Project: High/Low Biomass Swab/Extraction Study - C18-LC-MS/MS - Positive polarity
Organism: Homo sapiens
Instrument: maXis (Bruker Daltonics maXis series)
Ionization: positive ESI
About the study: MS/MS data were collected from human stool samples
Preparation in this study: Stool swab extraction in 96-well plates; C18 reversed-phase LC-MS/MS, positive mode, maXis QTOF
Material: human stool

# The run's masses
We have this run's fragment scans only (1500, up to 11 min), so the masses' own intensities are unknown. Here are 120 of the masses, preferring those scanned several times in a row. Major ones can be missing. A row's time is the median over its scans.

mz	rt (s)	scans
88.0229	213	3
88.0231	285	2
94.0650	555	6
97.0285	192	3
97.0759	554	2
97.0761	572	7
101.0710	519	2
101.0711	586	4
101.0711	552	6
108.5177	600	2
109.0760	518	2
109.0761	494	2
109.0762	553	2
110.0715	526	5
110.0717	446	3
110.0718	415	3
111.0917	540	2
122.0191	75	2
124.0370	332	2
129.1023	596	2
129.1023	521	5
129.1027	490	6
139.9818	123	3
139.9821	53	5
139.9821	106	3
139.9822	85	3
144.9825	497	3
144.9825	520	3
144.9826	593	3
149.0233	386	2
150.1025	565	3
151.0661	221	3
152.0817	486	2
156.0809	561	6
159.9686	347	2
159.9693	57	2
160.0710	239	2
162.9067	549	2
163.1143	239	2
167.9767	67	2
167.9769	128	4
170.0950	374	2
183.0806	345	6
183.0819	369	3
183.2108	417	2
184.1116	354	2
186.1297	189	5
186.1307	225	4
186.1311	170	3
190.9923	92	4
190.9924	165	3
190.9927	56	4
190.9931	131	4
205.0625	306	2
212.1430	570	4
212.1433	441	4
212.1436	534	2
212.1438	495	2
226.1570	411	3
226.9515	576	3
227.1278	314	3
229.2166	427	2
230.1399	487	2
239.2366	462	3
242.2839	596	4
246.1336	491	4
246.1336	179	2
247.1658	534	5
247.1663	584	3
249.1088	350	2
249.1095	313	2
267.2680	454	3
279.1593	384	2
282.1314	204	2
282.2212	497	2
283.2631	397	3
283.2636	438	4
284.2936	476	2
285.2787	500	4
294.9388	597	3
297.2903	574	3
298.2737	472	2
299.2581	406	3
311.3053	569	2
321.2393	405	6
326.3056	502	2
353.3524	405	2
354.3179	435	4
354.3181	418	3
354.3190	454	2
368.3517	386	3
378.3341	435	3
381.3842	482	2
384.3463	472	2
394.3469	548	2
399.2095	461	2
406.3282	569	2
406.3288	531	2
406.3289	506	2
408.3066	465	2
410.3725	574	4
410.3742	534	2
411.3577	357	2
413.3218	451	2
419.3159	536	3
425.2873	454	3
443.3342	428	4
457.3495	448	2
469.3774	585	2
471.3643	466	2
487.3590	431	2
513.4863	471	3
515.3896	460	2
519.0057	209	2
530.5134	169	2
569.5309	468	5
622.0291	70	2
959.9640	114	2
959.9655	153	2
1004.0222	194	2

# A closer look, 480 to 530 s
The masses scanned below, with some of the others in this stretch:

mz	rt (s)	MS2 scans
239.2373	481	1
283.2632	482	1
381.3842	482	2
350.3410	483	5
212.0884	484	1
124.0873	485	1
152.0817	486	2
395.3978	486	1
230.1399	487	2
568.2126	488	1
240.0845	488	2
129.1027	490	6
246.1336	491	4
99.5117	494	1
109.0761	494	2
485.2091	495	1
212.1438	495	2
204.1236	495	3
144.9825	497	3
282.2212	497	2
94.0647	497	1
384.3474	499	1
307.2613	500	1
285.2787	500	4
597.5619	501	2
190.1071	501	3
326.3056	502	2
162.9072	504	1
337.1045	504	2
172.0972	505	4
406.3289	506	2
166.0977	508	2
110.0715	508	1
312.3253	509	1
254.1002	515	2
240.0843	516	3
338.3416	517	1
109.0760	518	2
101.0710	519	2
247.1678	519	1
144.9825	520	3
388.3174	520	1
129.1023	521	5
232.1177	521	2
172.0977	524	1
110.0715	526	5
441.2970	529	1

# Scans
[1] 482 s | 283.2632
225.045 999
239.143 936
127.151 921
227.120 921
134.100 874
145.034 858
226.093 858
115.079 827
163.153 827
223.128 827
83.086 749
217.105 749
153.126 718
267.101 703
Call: Best ion formula, uncertain: C18H35O2+. Some main peaks are unassigned, so the spectrum may be mixed.

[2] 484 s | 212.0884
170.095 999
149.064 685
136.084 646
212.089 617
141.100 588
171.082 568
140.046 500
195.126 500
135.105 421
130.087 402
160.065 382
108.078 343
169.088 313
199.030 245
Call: Best ion formula, uncertain: C8H15NNaO4+. This ion alone may not settle the call.

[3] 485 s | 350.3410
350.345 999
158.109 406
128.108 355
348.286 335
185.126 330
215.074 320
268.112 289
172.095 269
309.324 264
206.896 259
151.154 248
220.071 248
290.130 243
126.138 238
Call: Fragments with one fitting formula: 128.108 C7H14NO+.

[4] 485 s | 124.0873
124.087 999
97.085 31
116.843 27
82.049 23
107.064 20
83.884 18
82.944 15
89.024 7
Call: Best ion formula, uncertain: C6H10N3+.

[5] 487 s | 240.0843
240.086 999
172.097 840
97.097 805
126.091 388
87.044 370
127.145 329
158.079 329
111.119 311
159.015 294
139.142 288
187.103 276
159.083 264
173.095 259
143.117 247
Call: Fragments with one fitting formula: 87.044 C4H7O2+.

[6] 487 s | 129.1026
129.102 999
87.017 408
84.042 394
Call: Best ion formula, uncertain: C6H13N2O+. This scan alone may not settle the call.

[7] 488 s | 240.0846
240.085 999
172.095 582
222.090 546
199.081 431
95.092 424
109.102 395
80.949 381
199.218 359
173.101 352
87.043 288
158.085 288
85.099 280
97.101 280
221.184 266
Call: Fragments with one fitting formula: 97.101 C7H13+, 87.043 C4H7O2+.

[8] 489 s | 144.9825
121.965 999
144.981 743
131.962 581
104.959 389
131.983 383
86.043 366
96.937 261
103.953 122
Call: Likely inorganic or metal-containing ion.

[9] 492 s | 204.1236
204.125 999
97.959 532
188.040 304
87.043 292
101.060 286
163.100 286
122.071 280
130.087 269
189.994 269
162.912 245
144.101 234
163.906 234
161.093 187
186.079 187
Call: Best ion formula, uncertain: C9H18NO4+. The call may need more than this one scan.

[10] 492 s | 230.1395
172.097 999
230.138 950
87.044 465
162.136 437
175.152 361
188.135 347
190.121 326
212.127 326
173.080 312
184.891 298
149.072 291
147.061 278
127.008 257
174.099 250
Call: Best ion formula, uncertain: C11H20NO4+.

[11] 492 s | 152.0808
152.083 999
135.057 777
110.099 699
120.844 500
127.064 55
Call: Best ion formula, uncertain: C7H10N3O+. This scan alone may not settle the call.

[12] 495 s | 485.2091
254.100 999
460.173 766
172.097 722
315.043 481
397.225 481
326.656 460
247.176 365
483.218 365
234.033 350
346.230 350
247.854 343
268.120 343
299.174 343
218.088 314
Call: Best ion formula, uncertain: C20H34N2NaO10+. This ion alone may not settle the call.

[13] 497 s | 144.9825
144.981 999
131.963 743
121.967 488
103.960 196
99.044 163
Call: Likely iron adduct ion: FeC3H7NO2+. This scan alone may not settle the call.

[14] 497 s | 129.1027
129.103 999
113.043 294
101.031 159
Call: Ion formula C6H13N2O+; adduct and structure open. This scan alone may not settle the call.

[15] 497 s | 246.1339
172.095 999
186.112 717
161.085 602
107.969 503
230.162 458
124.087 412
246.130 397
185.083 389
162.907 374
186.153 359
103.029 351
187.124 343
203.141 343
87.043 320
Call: Mass differences fit C2H4O2 to 186.112. Fragments with one fitting formula: 87.043 C4H7O2+.

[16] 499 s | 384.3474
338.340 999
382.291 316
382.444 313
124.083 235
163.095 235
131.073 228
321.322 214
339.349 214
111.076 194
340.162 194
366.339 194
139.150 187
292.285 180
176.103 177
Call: Best ion formula, uncertain: C23H46NO3+.

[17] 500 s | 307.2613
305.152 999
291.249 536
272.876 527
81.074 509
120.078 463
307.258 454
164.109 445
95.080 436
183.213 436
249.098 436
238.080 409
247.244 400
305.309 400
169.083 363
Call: Ion formula C18H36NaO2+; adduct and structure open. This ion alone may not settle the call. Some main peaks are unassigned, so the spectrum may be mixed.

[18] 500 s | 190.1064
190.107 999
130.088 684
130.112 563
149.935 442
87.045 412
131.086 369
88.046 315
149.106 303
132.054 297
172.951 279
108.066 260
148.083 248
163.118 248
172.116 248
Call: Ion formula C8H16NO4+; adduct and structure open. This scan alone may not settle the call. Some main peaks are unassigned, so the spectrum may be mixed.

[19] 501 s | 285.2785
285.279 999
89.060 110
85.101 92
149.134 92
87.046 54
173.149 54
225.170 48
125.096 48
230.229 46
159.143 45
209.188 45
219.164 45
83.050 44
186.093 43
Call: Best ion formula, uncertain: C18H37O2+.

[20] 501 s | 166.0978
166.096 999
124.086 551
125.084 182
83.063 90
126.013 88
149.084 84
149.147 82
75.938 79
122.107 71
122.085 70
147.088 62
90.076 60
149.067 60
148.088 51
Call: Likely formula C8H11N3O ([M+H]+, ion C8H12N3O+). This scan alone may not settle the call.
Possible structures for C8H11N3O [M+H]+ (probability): 0.28 N-(4,6-dimethylpyrimidin-2-yl)acetamide, CC(=O)Nc1nc(C)cc(C)n1 | 0.04 N-(2,4-diaminophenyl)acetamide, CC(=O)Nc1ccc(N)cc1N | 0.68 other
Fragment ions: 166.096: precursor | 148.088: C8H10N3+ loss of H2O | 124.086: C6H10N3+ loss of C2H2O

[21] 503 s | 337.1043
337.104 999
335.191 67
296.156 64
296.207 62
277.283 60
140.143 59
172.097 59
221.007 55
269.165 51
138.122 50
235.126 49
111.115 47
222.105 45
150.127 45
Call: Ion formula C18H18NaO5+; adduct and structure open. This ion alone may not settle the call.

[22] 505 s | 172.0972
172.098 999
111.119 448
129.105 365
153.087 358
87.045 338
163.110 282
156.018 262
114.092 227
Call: Best ion formula, uncertain: C8H14NO3+. This scan alone may not settle the call.

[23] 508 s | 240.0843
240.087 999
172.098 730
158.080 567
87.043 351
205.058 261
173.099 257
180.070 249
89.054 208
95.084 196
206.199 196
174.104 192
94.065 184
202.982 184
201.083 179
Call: Best ion formula, uncertain: C9H15NNaO5+. This ion alone may not settle the call.

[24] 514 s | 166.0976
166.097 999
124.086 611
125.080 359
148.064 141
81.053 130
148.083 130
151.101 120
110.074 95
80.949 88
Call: Likely formula C8H11N3O ([M+H]+, ion C8H12N3O+). This scan alone may not settle the call.
Possible structures for C8H11N3O [M+H]+ (probability): 0.06 N-(2,5-dimethylpyrimidin-4-yl)acetamide, CC(=O)Nc1nc(C)ncc1C (in silico) | 0.05 N-(2,6-dimethylpyrimidin-4-yl)acetamide, CC(=O)Nc1cc(C)nc(C)n1 (in silico) | 0.05 N-(4,6-dimethylpyrimidin-2-yl)acetamide, CC(=O)Nc1nc(C)cc(C)n1 | 0.84 other
Fragment ions: 166.097: precursor | 124.086: C6H10N3+ loss of C2H2O

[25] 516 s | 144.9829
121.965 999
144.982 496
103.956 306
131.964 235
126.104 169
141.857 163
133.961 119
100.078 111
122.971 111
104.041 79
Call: Likely iron adduct ion: FeC3H7NO2+. This scan alone may not settle the call.

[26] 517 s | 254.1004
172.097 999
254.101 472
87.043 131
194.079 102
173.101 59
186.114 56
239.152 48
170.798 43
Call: [M+Na]+ of C10H17NO5; best candidate, uncertain: 2-[acetyl(2-acetyloxyethyl)amino]ethyl acetate, CC(=O)OCCN(CCOC(C)=O)C(C)=O.
Possible structures for C10H17NO5 [M+Na]+ (probability): 0.61 2-[acetyl(2-acetyloxyethyl)amino]ethyl acetate, CC(=O)OCCN(CCOC(C)=O)C(C)=O | 0.39 other
Fragment ions: 254.101: precursor | 194.079: C8H13NNaO3+ loss of C2H4O2 | 186.114: C9H16NO3+ loss of CHNaO2 | 172.097: C8H14NO3+ loss of C2H3NaO2 | 87.043: C4H7O2+

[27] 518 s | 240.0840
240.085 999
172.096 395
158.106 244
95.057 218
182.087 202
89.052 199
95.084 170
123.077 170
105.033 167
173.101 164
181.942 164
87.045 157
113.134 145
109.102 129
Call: Fragments with one fitting formula: 87.045 C4H7O2+.

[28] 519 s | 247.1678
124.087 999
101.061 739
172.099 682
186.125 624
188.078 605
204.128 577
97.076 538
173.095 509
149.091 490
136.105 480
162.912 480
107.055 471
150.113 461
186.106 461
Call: Best ion formula, uncertain: C12H19N6+. The call may need more than this one scan. Some main peaks are unassigned, so the spectrum may be mixed.

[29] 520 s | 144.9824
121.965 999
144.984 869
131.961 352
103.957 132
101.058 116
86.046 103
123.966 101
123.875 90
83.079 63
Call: Likely iron adduct ion: FeC3H7NO2+. This scan alone may not settle the call.

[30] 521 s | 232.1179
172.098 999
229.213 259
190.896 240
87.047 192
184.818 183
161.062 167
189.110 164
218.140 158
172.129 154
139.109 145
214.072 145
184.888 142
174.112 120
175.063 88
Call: Best ion formula, uncertain: C10H18NO5+. This ion alone may not settle the call.

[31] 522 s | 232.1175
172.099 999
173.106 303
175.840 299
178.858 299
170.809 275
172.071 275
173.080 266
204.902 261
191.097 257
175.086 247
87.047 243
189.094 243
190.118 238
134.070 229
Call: Best ion formula, uncertain: C10H18NO5+. This ion alone may not settle the call. Some main peaks are unassigned, so the spectrum may be mixed.

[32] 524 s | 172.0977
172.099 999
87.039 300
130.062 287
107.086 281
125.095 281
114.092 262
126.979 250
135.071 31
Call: Best ion formula, uncertain: C8H14NO3+. This scan alone may not settle the call.

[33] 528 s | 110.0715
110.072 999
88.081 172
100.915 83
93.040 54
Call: Ion formula C5H8N3+; adduct and structure open. This scan alone may not settle the call.

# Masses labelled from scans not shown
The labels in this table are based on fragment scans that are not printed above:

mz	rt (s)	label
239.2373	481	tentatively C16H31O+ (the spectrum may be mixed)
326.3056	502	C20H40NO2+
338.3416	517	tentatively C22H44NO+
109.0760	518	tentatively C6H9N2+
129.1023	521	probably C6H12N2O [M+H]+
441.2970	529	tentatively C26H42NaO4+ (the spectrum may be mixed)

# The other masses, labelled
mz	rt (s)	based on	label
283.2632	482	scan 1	tentatively C18H35O2+ (the spectrum may be mixed)
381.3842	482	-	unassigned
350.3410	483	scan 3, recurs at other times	unassigned (perhaps background, or a peak's tail)
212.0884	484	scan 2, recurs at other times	tentatively C8H15NNaO4+ (perhaps background, or a peak's tail)
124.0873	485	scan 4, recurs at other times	tentatively C6H10N3+ (perhaps background, or a peak's tail)
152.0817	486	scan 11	tentatively C7H10N3O+
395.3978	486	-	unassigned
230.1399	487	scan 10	tentatively C11H20NO4+
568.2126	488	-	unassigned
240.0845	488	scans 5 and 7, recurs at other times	unassigned (perhaps background, or a peak's tail)
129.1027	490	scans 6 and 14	tentatively C6H13N2O+
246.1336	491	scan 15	unassigned
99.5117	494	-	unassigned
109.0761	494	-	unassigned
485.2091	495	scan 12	tentatively C20H34N2NaO10+
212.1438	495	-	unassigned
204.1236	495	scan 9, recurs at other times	tentatively C9H18NO4+ (perhaps background, or a peak's tail)
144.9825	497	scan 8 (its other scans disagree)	probably an inorganic or metal-containing ion
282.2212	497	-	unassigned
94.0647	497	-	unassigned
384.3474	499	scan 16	tentatively C23H46NO3+
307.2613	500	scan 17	probably C18H36NaO2+ (the spectrum may be mixed)
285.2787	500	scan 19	tentatively C18H37O2+
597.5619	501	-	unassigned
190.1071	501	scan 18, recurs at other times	probably C8H16NO4+ (the spectrum may be mixed) (perhaps background, or a peak's tail)
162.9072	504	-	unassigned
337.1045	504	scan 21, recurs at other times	probably C18H18NaO5+ (perhaps background, or a peak's tail)
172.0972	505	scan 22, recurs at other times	tentatively C8H14NO3+ (perhaps background, or a peak's tail)
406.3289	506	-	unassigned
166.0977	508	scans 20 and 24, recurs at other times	probably C8H11N3O [M+H]+ (perhaps background, or a peak's tail)
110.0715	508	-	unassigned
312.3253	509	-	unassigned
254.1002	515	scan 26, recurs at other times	tentatively 2-[acetyl(2-acetyloxyethyl)amino]ethyl acetate, C10H17NO5 [M+Na]+, usually a lab contaminant (perhaps background, or a peak's tail)
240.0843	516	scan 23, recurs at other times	tentatively C9H15NNaO5+ (perhaps background, or a peak's tail)
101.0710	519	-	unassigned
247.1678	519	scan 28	tentatively C12H19N6+ (the spectrum may be mixed)
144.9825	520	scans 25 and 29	probably an iron adduct ion
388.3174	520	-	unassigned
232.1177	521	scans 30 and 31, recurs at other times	tentatively C10H18NO5+ (perhaps background, or a peak's tail)
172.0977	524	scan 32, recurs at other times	tentatively C8H14NO3+ (perhaps background, or a peak's tail)
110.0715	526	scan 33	probably C5H8N3+